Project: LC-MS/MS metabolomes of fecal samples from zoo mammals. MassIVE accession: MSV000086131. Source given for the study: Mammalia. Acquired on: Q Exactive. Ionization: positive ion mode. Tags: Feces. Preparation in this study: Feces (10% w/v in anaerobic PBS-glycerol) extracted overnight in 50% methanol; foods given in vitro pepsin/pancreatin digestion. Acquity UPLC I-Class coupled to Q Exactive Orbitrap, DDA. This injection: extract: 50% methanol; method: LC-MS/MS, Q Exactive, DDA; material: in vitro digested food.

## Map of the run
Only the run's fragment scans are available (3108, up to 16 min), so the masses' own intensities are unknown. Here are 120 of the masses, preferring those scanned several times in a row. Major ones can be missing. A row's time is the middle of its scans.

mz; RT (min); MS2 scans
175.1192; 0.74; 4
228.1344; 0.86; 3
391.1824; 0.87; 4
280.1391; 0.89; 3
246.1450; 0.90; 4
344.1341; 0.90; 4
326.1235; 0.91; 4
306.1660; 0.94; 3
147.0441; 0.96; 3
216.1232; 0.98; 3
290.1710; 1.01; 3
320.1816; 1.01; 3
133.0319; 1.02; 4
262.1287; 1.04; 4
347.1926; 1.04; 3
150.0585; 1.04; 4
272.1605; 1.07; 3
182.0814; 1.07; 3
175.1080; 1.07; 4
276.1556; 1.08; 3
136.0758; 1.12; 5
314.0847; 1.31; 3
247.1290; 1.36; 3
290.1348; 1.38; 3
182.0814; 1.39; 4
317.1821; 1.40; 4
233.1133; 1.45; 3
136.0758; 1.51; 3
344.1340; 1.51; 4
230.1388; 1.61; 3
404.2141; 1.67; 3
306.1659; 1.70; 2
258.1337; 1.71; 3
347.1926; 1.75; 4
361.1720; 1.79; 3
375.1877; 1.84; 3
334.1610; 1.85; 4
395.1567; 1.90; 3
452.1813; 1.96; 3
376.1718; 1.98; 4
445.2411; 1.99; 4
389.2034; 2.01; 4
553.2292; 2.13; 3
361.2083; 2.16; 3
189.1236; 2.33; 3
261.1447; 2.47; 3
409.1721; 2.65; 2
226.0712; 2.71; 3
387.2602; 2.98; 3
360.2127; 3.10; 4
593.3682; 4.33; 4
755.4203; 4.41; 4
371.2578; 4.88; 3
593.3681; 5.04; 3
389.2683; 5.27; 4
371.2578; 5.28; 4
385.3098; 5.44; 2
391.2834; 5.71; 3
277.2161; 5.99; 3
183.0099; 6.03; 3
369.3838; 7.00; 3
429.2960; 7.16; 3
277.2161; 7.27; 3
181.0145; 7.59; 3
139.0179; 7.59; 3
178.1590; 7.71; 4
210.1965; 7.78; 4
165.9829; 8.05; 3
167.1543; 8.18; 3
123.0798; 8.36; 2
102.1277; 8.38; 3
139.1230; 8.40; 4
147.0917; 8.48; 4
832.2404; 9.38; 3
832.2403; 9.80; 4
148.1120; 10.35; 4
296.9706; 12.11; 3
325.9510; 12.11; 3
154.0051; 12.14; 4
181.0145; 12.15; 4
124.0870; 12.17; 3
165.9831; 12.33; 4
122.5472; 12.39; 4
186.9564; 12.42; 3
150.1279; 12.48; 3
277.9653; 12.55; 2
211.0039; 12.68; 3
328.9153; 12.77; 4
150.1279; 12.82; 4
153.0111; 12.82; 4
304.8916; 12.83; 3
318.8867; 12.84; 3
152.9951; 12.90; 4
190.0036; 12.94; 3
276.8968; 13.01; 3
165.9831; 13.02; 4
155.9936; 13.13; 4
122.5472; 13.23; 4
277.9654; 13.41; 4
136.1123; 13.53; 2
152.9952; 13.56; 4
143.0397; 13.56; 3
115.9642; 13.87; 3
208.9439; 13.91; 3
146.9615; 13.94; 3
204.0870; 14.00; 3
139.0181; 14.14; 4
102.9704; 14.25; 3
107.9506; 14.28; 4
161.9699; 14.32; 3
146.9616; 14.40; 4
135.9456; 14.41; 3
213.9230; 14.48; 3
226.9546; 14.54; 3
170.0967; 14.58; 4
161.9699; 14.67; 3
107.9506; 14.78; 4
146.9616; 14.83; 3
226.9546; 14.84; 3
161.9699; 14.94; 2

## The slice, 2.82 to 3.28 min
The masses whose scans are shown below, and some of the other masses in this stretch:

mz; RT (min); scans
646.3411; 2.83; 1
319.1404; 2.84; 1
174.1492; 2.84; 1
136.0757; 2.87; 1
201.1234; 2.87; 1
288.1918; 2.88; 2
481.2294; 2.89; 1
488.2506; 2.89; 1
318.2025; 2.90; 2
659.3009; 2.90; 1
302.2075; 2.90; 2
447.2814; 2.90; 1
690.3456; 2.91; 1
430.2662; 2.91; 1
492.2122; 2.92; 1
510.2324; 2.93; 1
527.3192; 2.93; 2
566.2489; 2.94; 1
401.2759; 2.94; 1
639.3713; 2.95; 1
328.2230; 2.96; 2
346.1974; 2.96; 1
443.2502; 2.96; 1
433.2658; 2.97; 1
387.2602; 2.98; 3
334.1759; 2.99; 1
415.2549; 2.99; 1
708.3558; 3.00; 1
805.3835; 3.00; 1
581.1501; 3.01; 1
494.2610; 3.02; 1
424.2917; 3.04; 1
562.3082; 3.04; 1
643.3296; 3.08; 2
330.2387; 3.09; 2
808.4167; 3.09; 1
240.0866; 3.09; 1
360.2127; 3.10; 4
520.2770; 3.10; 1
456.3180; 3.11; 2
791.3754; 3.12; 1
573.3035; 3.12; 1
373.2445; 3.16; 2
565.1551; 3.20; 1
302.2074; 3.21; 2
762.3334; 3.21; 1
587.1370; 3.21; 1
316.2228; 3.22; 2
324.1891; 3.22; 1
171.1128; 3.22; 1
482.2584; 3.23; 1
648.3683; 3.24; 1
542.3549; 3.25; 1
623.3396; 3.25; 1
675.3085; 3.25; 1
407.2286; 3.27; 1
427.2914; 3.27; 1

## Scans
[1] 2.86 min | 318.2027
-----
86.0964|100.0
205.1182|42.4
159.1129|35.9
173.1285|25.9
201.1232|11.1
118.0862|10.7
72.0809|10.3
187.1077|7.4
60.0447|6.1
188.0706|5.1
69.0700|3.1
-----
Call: C14H28N3O5+; most likely C14H27N3O5 as [M+H]+. No structure assigned.
Peak assignments: m/z 205.1182 C8H17N2O4+ | m/z 201.1232 C9H17N2O3+ | m/z 187.1077 C8H15N2O3+ | m/z 173.1285 C8H17N2O2+ | m/z 159.1129 C7H15N2O2+ | m/z 118.0862 C5H12NO2+ | m/z 86.0964 C5H12N+ | m/z 72.0809 C4H10N+ | m/z 60.0447 C2H6NO+

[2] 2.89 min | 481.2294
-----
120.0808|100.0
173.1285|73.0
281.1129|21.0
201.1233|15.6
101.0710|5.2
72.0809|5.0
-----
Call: C22H33N4O8+; most likely C22H32N4O8 as [M+H]+. No structure assigned. Likely class: Polypeptides.
Chance of each structure for C22H32N4O8 [M+H]+: CC(C)CC(NC(=O)C(N)CO)C(=O)NC(Cc1ccccc1)C(=O)NC(CC(=O)O)C(=O)O (in silico) 0.15 | CCC(C)C(NC(=O)C(N)CO)C(=O)NC(Cc1ccccc1)C(=O)NC(CC(=O)O)C(=O)O (in silico) 0.06 | other 0.79
Peak assignments: m/z 281.1129 C13H17N2O5+ | m/z 201.1233 C9H17N2O3+ | m/z 173.1285 C8H17N2O2+ | m/z 120.0808 C8H10N+ | m/z 101.0710 C4H9N2O+ | m/z 72.0809 C4H10N+

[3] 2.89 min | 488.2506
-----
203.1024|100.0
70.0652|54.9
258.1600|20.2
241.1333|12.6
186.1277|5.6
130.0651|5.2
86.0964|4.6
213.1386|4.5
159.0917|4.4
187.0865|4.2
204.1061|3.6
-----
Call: Composition C24H34N5O6+; not identified further.
Peak assignments: m/z 258.1600 C15H20N3O+ | m/z 241.1333 C15H17N2O+ | m/z 213.1386 C14H17N2+ | m/z 203.1024 C8H15N2O4+ | m/z 187.0865 C11H11N2O+ | m/z 186.1277 C13H16N+ | m/z 159.0917 C10H11N2+ | m/z 130.0651 C9H8N+ | m/z 86.0964 C5H12N+ | m/z 70.0652 C4H8N+

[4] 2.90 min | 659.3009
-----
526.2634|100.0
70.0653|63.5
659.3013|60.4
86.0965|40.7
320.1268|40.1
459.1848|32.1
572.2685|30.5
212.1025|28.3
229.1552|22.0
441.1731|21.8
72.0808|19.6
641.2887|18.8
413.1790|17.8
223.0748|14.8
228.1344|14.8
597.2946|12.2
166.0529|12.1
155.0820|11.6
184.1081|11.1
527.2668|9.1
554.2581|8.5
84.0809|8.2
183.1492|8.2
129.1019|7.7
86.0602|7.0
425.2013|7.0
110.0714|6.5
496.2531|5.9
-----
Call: C29H44N6NaO10+; most likely C29H44N6O10 as [M+Na]+. No structure assigned.
Peak assignments: m/z 659.3013 C29H44N6NaO10+ (precursor) | m/z 641.2887 C29H42N6NaO9+ | m/z 572.2685 C26H39N5NaO8+ | m/z 554.2581 C26H37N5NaO7+ | m/z 425.2013 C17H30N4NaO7+ | m/z 229.1552 C11H21N2O3+ | m/z 228.1344 C10H18N3O3+ | m/z 223.0748 C15H11O2+ | m/z 212.1025 C9H14N3O3+ | m/z 184.1081 C8H14N3O2+ | m/z 183.1492 C10H19N2O+ | m/z 166.0529 C11H6N2+• | m/z 155.0820 C7H11N2O2+ | m/z 129.1019 C6H13N2O+ | m/z 110.0714 C5H8N3+ | m/z 86.0965 C5H12N+ | m/z 86.0602 C4H8NO+ | m/z 84.0809 C5H10N+ | m/z 72.0808 C4H10N+ | m/z 70.0653 C4H8N+

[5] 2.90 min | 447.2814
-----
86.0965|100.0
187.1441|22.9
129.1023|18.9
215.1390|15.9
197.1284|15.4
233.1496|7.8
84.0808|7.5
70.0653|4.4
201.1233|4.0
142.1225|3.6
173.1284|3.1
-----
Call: C20H39N4O7+; most likely C20H38N4O7 as [M+H]+. No structure assigned.
Peak assignments: m/z 233.1496 C10H21N2O4+ | m/z 215.1390 C10H19N2O3+ | m/z 201.1233 C9H17N2O3+ | m/z 197.1284 C10H17N2O2+ | m/z 187.1441 C9H19N2O2+ | m/z 129.1023 C6H13N2O+ | m/z 86.0965 C5H12N+ | m/z 84.0808 C5H10N+ | m/z 70.0653 C4H8N+

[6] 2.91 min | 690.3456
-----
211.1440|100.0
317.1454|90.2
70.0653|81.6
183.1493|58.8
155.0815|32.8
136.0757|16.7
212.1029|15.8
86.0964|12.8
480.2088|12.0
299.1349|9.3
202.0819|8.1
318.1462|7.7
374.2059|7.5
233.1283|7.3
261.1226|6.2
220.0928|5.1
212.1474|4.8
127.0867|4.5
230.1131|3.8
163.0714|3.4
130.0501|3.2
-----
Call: C32H48N7O10+; most likely C32H47N7O10 as [M+H]+. No structure assigned. Likely class: Polypeptides.
Peak assignments: m/z 480.2088 C21H30N5O8+ | m/z 299.1349 C12H19N4O5+ | m/z 261.1226 C14H17N2O3+ | m/z 233.1283 C13H17N2O2+ | m/z 220.0928 C7H14N3O5+ | m/z 212.1029 C9H14N3O3+ | m/z 211.1440 C11H19N2O2+ | m/z 202.0819 C7H12N3O4+ | m/z 183.1493 C10H19N2O+ | m/z 155.0815 C7H11N2O2+ | m/z 136.0757 C8H10NO+ | m/z 127.0867 C6H11N2O+ | m/z 86.0964 C5H12N+ | m/z 70.0653 C4H8N+

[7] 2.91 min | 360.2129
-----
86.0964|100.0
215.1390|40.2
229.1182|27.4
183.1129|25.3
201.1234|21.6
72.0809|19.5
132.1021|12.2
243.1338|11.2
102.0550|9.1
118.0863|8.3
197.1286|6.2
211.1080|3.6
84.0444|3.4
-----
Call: C16H30N3O6+; most likely C16H29N3O6 as [M+H]+. No structure assigned.
Chance of each structure for C16H29N3O6 [M+H]+: Ile-Glu-Val, CCC(C)C(N)C(=O)NC(CCC(=O)O)C(=O)NC(C(=O)O)C(C)C 0.43 | Leu-Glu-Val, CC(C)CC(N)C(=O)NC(CCC(=O)O)C(=O)NC(C(=O)O)C(C)C 0.09 | other 0.48
Peak assignments: m/z 243.1338 C11H19N2O4+ | m/z 229.1182 C10H17N2O4+ | m/z 215.1390 C10H19N2O3+ | m/z 201.1234 C9H17N2O3+ | m/z 197.1286 C10H17N2O2+ | m/z 183.1129 C9H15N2O2+ | m/z 132.1021 C6H14NO2+ | m/z 118.0863 C5H12NO2+ | m/z 102.0550 C4H8NO2+ | m/z 86.0964 C5H12N+ | m/z 72.0809 C4H10N+

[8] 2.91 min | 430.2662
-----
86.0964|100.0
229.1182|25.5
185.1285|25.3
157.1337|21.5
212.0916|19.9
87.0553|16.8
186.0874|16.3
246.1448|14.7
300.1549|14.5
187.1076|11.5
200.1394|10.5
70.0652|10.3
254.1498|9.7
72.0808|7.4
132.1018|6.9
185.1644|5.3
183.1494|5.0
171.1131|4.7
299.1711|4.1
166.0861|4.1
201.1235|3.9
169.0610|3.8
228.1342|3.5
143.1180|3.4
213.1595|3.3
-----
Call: C19H36N5O6+; most likely C19H35N5O6 as [M+H]+. No structure assigned.
Peak assignments: m/z 300.1549 C13H22N3O5+ | m/z 299.1711 C13H23N4O4+ | m/z 254.1498 C12H20N3O3+ | m/z 246.1448 C10H20N3O4+ | m/z 229.1182 C10H17N2O4+ | m/z 212.0916 C10H14NO4+ | m/z 200.1394 C9H18N3O2+ | m/z 187.1076 C8H15N2O3+ | m/z 186.0874 C7H12N3O3+ | m/z 185.1644 C10H21N2O+ | m/z 185.1285 C9H17N2O2+ | m/z 183.1494 C10H19N2O+ | m/z 171.1131 C8H15N2O2+ | m/z 166.0861 C9H12NO2+ | m/z 157.1337 C8H17N2O+ | m/z 132.1018 C6H14NO2+ | m/z 87.0553 C3H7N2O+ | m/z 86.0964 C5H12N+ | m/z 72.0808 C4H10N+ | m/z 70.0652 C4H8N+

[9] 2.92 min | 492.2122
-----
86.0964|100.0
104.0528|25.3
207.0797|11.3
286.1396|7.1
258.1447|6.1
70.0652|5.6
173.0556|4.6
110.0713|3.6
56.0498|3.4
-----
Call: C19H34N5O8S+; most likely C19H33N5O8S as [M+H]+. No structure assigned.
Chance of each structure for C19H33N5O8S [M+H]+: CCC(C)C(NC(=O)C(CC(=O)O)NC(=O)CN)C(=O)NC(CCSC)C(=O)NCC(=O)O (in silico) 0.13 | other 0.87
Peak assignments: m/z 286.1396 C12H20N3O5+ | m/z 258.1447 C11H20N3O4+ | m/z 173.0556 C6H9N2O4+ | m/z 104.0528 C4H10NS+ | m/z 86.0964 C5H12N+ | m/z 70.0652 C4H8N+

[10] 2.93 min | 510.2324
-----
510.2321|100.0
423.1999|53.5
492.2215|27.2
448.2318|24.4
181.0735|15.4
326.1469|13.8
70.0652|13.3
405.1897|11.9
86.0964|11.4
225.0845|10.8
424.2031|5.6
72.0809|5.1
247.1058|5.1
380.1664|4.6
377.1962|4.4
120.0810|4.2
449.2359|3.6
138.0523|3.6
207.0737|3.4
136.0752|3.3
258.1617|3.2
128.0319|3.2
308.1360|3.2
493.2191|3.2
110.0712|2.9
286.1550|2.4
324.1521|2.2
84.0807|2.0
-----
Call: C24H33N5NaO6+; most likely C24H33N5O6 as [M+Na]+. No structure assigned. Likely class: Polypeptides.
Chance of each structure for C24H33N5O6 [M+Na]+: CC(C)C(NC(=O)C(N)Cc1c[nH]c2ccccc12)C(=O)N1CCCC1C(=O)NC(CO)C(=O)O (in silico) 0.22 | other 0.78
Peak assignments: m/z 510.2321 C24H33N5NaO6+ (precursor) | m/z 492.2215 C24H31N5NaO5+ | m/z 448.2318 C23H31N5NaO3+ | m/z 423.1999 C21H28N4NaO4+ | m/z 405.1897 C21H26N4NaO3+ | m/z 324.1521 C13H23N3NaO5+ | m/z 286.1550 C16H20N3O2+ | m/z 247.1058 C11H16N2NaO3+ | m/z 225.0845 C8H14N2NaO4+ | m/z 207.0737 C8H12N2NaO3+ | m/z 181.0735 C10H10N2Na+ | m/z 138.0523 C5H9NNaO2+ | m/z 136.0752 C8H10NO+ | m/z 128.0319 C3H7NNaO3+ | m/z 120.0810 C8H10N+ | m/z 110.0712 C5H8N3+ | m/z 86.0964 C5H12N+ | m/z 72.0809 C4H10N+ | m/z 70.0652 C4H8N+

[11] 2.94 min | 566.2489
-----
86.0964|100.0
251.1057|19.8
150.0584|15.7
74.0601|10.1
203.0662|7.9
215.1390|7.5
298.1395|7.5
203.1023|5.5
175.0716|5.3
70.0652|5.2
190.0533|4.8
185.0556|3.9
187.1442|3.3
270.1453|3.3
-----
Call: Composition C22H40N5O10S+; not identified further.
Peak assignments: m/z 298.1395 C13H20N3O5+ | m/z 215.1390 C10H19N2O3+ | m/z 203.1023 C8H15N2O4+ | m/z 203.0662 C7H11N2O5+ | m/z 190.0533 C7H12NO3S+ | m/z 175.0716 C6H11N2O4+ | m/z 150.0584 C5H12NO2S+ | m/z 86.0964 C5H12N+ | m/z 74.0601 C3H8NO+ | m/z 70.0652 C4H8N+

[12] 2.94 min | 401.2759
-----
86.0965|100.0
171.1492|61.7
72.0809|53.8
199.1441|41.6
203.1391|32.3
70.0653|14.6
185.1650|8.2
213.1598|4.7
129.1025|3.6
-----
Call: C19H37N4O5+; most likely C19H36N4O5 as [M+H]+. No structure assigned.
Chance of each structure for C19H36N4O5 [M+H]+: CCC(C)C(NC(=O)C(NC(=O)C(N)C(C)C)C(C)C)C(=O)NC(C)C(=O)O 0.13 | CCC(C)C(NC(=O)C(C)NC(=O)C(NC(=O)C(N)C(C)C)C(C)C)C(=O)O (in silico) 0.06 | CC(C)CC(NC(=O)C(C)NC(=O)C(NC(=O)C(N)C(C)C)C(C)C)C(=O)O (in silico) 0.05 | other 0.76
Peak assignments: m/z 213.1598 C11H21N2O2+ | m/z 203.1391 C9H19N2O3+ | m/z 199.1441 C10H19N2O2+ | m/z 185.1650 C10H21N2O+ | m/z 171.1492 C9H19N2O+ | m/z 86.0965 C5H12N+ | m/z 72.0809 C4H10N+ | m/z 70.0653 C4H8N+

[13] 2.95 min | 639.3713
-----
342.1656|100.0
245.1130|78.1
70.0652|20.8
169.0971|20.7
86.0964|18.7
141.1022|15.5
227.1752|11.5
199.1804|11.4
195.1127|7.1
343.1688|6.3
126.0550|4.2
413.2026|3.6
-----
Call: C30H51N6O9+; most likely C30H50N6O9 as [M+H]+. No structure assigned.
Chance of each structure for C30H50N6O9 [M+H]+: CCC(C)C(N)C(=O)NC(C(=O)NC(C)C(=O)N1CCCC1C(=O)N1CCCC1C(=O)NC(CCC(=O)O)C(=O)O)C(C)CC (in silico) 0.08 | CCC(C)C(N)C(=O)NC(CC(C)C)C(=O)NC(C)C(=O)N1CCCC1C(=O)N1CCCC1C(=O)NC(CCC(=O)O)C(=O)O (in silico) 0.03 | other 0.89
Peak assignments: m/z 342.1656 C15H24N3O6+ | m/z 245.1130 C10H17N2O5+ | m/z 227.1752 C12H23N2O2+ | m/z 199.1804 C11H23N2O+ | m/z 195.1127 C10H15N2O2+ | m/z 169.0971 C8H13N2O2+ | m/z 141.1022 C7H13N2O+ | m/z 126.0550 C6H8NO2+ | m/z 86.0964 C5H12N+ | m/z 70.0652 C4H8N+

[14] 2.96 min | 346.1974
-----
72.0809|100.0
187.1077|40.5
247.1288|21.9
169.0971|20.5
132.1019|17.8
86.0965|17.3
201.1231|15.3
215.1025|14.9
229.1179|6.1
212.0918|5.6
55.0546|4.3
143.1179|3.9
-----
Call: C15H28N3O6+; most likely C15H27N3O6 as [M+H]+. No structure assigned.
Chance of each structure for C15H27N3O6 [M+H]+: Val-Asp-Ile, CCC(C)C(NC(=O)C(CC(=O)O)NC(=O)C(N)C(C)C)C(=O)O 0.09 | Val-Asp-Leu, CC(C)CC(NC(=O)C(CC(=O)O)NC(=O)C(N)C(C)C)C(=O)O 0.07 | other 0.84
Peak assignments: m/z 247.1288 C10H19N2O5+ | m/z 229.1179 C10H17N2O4+ | m/z 215.1025 C9H15N2O4+ | m/z 212.0918 C10H14NO4+ | m/z 201.1231 C9H17N2O3+ | m/z 187.1077 C8H15N2O3+ | m/z 169.0971 C8H13N2O2+ | m/z 132.1019 C6H14NO2+ | m/z 86.0965 C5H12N+ | m/z 72.0809 C4H10N+ | m/z 55.0546 C4H7+

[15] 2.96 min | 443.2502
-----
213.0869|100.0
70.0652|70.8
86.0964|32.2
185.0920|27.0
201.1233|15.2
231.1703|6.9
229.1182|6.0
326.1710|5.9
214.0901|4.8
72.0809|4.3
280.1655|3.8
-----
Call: C20H35N4O7+; most likely C20H34N4O7 as [M+H]+. No structure assigned.
Chance of each structure for C20H34N4O7 [M+H]+: CC(C)CC(NC(=O)C(CC(=O)O)NC(=O)C1CCCN1)C(=O)NC(C(=O)O)C(C)C (in silico) 0.06 | CCC(C)C(NC(=O)C(CC(=O)O)NC(=O)C1CCCN1)C(=O)NC(C(=O)O)C(C)C (in silico) 0.04 | other 0.90
Peak assignments: m/z 326.1710 C15H24N3O5+ | m/z 231.1703 C11H23N2O3+ | m/z 229.1182 C10H17N2O4+ | m/z 213.0869 C9H13N2O4+ | m/z 201.1233 C9H17N2O3+ | m/z 185.0920 C8H13N2O3+ | m/z 86.0964 C5H12N+ | m/z 72.0809 C4H10N+ | m/z 70.0652 C4H8N+

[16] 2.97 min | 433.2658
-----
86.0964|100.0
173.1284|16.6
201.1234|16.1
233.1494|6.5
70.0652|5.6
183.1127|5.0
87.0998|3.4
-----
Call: C19H37N4O7+; most likely C19H36N4O7 as [M+H]+. No structure assigned.
Peak assignments: m/z 233.1494 C10H21N2O4+ | m/z 201.1234 C9H17N2O3+ | m/z 183.1127 C9H15N2O2+ | m/z 173.1284 C8H17N2O2+ | m/z 86.0964 C5H12N+ | m/z 70.0652 C4H8N+

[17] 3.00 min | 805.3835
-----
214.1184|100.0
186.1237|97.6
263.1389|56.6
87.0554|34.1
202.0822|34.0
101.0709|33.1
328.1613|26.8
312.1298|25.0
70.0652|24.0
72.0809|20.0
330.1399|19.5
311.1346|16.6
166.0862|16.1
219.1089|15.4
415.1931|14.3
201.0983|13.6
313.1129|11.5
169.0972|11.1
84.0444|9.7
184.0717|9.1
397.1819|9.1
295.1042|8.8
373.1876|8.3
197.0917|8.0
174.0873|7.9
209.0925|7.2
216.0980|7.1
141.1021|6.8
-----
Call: Small ions: 174.0873 C6H12N3O3+, 169.0972 C8H13N2O2+, 141.1021 C7H13N2O+, 101.0709 C4H9N2O+, 87.0554 C3H7N2O+, 84.0444 C4H6NO+, 72.0809 C4H10N+, 70.0652 C4H8N+.

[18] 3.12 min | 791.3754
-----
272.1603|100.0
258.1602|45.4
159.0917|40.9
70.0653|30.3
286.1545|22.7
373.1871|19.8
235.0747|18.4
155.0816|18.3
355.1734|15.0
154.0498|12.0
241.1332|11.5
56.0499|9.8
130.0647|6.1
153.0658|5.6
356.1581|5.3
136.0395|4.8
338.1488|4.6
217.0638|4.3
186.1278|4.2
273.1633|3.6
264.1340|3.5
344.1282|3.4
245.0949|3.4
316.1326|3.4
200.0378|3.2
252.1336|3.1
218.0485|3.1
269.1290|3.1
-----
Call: Small ions: 159.0917 C10H11N2+, 155.0816 C7H11N2O2+, 154.0498 C7H8NO3+, 153.0658 C7H9N2O2+, 130.0647 C9H8N+, 70.0653 C4H8N+, 56.0499 C3H6N+.

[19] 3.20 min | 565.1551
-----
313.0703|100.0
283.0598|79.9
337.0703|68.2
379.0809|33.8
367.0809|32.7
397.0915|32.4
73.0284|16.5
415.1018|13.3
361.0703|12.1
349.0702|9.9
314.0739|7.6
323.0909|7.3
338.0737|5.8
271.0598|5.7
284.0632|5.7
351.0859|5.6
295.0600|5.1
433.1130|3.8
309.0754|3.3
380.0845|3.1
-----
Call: Tentatively Isoschaftoside, O=c1cc(-c2ccc(O)cc2)oc2c(C3OC(CO)C(O)C(O)C3O)c(O)c(C3OCC(O)C(O)C3O)c(O)c12 or a related isomer (C26H28O14, [M+H]+). A better scan would help confirm this.
Peak assignments: m/z 415.1018 C21H19O9+ | m/z 397.0915 C21H17O8+ | m/z 367.0809 C20H15O7+ | m/z 351.0859 C20H15O6+ | m/z 337.0703 C19H13O6+ | m/z 323.0909 C19H15O5+ | m/z 313.0703 C17H13O6+ | m/z 295.0600 C17H11O5+ | m/z 283.0598 C16H11O5+ | m/z 271.0598 C15H11O5+ | m/z 73.0284 C3H5O2+

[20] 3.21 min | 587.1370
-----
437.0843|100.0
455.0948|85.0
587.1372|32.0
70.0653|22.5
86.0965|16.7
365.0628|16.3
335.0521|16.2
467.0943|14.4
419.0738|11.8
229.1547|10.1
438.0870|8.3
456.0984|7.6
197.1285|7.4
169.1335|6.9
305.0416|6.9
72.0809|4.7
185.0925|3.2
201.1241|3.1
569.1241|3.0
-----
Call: Comes out with scan 19, and together they fit one molecule, C26H28O14, as [M+H]+ there and [M+Na]+ here. Without that clue: Neutral losses: C5H8O4 to 455.0948. Small ions: 169.1335 C9H17N2O+, 86.0965 C5H12N+, 70.0653 C4H8N+.

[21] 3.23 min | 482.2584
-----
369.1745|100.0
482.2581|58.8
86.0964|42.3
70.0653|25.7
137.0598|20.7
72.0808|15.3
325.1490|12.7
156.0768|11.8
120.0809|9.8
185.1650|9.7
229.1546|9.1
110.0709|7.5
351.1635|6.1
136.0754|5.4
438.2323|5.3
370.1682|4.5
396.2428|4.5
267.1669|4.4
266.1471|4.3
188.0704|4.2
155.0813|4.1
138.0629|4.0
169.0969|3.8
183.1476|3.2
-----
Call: C20H37N5NaO7+; most likely C20H37N5O7 as [M+Na]+. No structure assigned. A better scan would help confirm this.
Peak assignments: m/z 482.2581 C20H37N5NaO7+ (precursor) | m/z 438.2323 C18H33N5NaO6+ | m/z 369.1745 C14H26N4NaO6+ | m/z 351.1635 C14H24N4NaO5+ | m/z 325.1490 C12H22N4NaO5+ | m/z 267.1669 C9H23N4O5+ | m/z 266.1471 C11H21N3NaO3+ | m/z 229.1546 C11H21N2O3+ | m/z 188.0704 C11H10NO2+ | m/z 185.1650 C10H21N2O+ | m/z 156.0768 C6H10N3O2+ | m/z 155.0813 C7H11N2O2+ | m/z 137.0598 C8H9O2+ | m/z 136.0754 C8H10NO+ | m/z 120.0809 C8H10N+ | m/z 110.0709 C5H8N3+ | m/z 86.0964 C5H12N+ | m/z 72.0808 C4H10N+ | m/z 70.0653 C4H8N+

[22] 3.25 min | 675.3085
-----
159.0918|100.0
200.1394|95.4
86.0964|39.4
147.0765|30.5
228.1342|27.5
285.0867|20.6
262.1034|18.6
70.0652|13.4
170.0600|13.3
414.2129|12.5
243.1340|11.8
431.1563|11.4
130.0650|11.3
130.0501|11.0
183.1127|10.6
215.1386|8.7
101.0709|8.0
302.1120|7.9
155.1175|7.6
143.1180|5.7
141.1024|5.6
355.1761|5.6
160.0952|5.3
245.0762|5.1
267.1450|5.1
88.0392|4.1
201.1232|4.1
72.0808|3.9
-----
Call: Small ions: 159.0918 C10H11N2+, 155.1175 C8H15N2O+, 147.0765 C5H11N2O3+, 143.1180 C7H15N2O+, 141.1024 C7H13N2O+, 130.0650 C9H8N+, 130.0501 C5H8NO3+, 101.0709 C4H9N2O+, 86.0964 C5H12N+, 70.0652 C4H8N+. Ranked ion formulas (unconfirmed): C29H47N4O14+, score 0.35.

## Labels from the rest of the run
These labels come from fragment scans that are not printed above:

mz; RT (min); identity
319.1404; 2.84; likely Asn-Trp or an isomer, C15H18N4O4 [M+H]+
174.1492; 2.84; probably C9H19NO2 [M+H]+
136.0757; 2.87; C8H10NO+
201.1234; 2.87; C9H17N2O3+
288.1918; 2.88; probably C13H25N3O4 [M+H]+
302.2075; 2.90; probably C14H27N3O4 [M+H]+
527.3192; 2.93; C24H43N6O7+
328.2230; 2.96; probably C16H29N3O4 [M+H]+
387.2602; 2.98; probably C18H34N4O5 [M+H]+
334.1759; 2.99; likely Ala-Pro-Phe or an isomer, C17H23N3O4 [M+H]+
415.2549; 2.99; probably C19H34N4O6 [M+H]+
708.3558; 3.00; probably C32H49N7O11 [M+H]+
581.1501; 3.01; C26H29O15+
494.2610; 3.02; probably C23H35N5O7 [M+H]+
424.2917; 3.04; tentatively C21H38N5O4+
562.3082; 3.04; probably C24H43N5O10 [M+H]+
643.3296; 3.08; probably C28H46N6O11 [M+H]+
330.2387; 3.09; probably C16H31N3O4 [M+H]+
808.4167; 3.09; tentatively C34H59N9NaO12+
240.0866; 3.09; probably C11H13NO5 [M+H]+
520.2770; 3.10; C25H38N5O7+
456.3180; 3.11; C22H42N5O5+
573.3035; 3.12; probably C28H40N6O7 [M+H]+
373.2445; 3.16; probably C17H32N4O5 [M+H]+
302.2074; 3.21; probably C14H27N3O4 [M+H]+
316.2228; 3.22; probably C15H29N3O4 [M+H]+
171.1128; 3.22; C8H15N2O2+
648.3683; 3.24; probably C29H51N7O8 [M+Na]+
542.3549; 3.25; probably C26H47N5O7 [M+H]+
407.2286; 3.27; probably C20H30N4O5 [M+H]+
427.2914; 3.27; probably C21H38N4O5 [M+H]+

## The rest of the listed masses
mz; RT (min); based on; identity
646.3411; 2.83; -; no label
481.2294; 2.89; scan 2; probably C22H32N4O8 [M+H]+
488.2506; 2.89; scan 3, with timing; probably [M+H]+ of the molecule that gives 510.2324 (C24H33N5O6)
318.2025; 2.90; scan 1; probably C14H27N3O5 [M+H]+
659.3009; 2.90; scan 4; probably C29H44N6O10 [M+Na]+
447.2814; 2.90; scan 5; probably C20H38N4O7 [M+H]+
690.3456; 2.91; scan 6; probably C32H47N7O10 [M+H]+
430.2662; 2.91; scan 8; probably C19H35N5O6 [M+H]+
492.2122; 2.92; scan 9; probably C19H33N5O8S [M+H]+
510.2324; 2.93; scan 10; probably C24H33N5O6 [M+Na]+
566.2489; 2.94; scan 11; C22H40N5O10S+
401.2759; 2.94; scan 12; probably C19H36N4O5 [M+H]+
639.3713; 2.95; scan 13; probably C30H50N6O9 [M+H]+
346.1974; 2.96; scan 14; probably C15H27N3O6 [M+H]+
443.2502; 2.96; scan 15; probably C20H34N4O7 [M+H]+
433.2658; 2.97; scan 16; probably C19H36N4O7 [M+H]+
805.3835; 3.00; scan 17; no label
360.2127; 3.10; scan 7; probably C16H29N3O6 [M+H]+
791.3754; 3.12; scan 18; no label
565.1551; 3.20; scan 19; tentatively Isoschaftoside or an isomer, C26H28O14 [M+H]+
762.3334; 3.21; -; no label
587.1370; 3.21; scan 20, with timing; probably [M+Na]+ of the molecule that gives 565.1551 (tentatively Isoschaftoside or an isomer)
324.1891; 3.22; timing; probably [M+Na]+ of the molecule that gives 302.2074 (C14H27N3O4)
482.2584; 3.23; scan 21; probably C20H37N5O7 [M+Na]+
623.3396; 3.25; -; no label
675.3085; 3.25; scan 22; no label

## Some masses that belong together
- At 2.93 min, 2 masses probably come from one molecule, C24H33N5O6: 510.2324 [M+Na]+ and 488.2506 [M+H]+.
- At 3.20 min, 2 masses probably come from one molecule, tentatively Isoschaftoside or an isomer (C26H28O14): 565.1551 [M+H]+ and 587.1370 [M+Na]+.
- At 3.21 min, 2 masses probably come from one molecule, C14H27N3O4: 302.2074 [M+H]+ and 324.1891 [M+Na]+.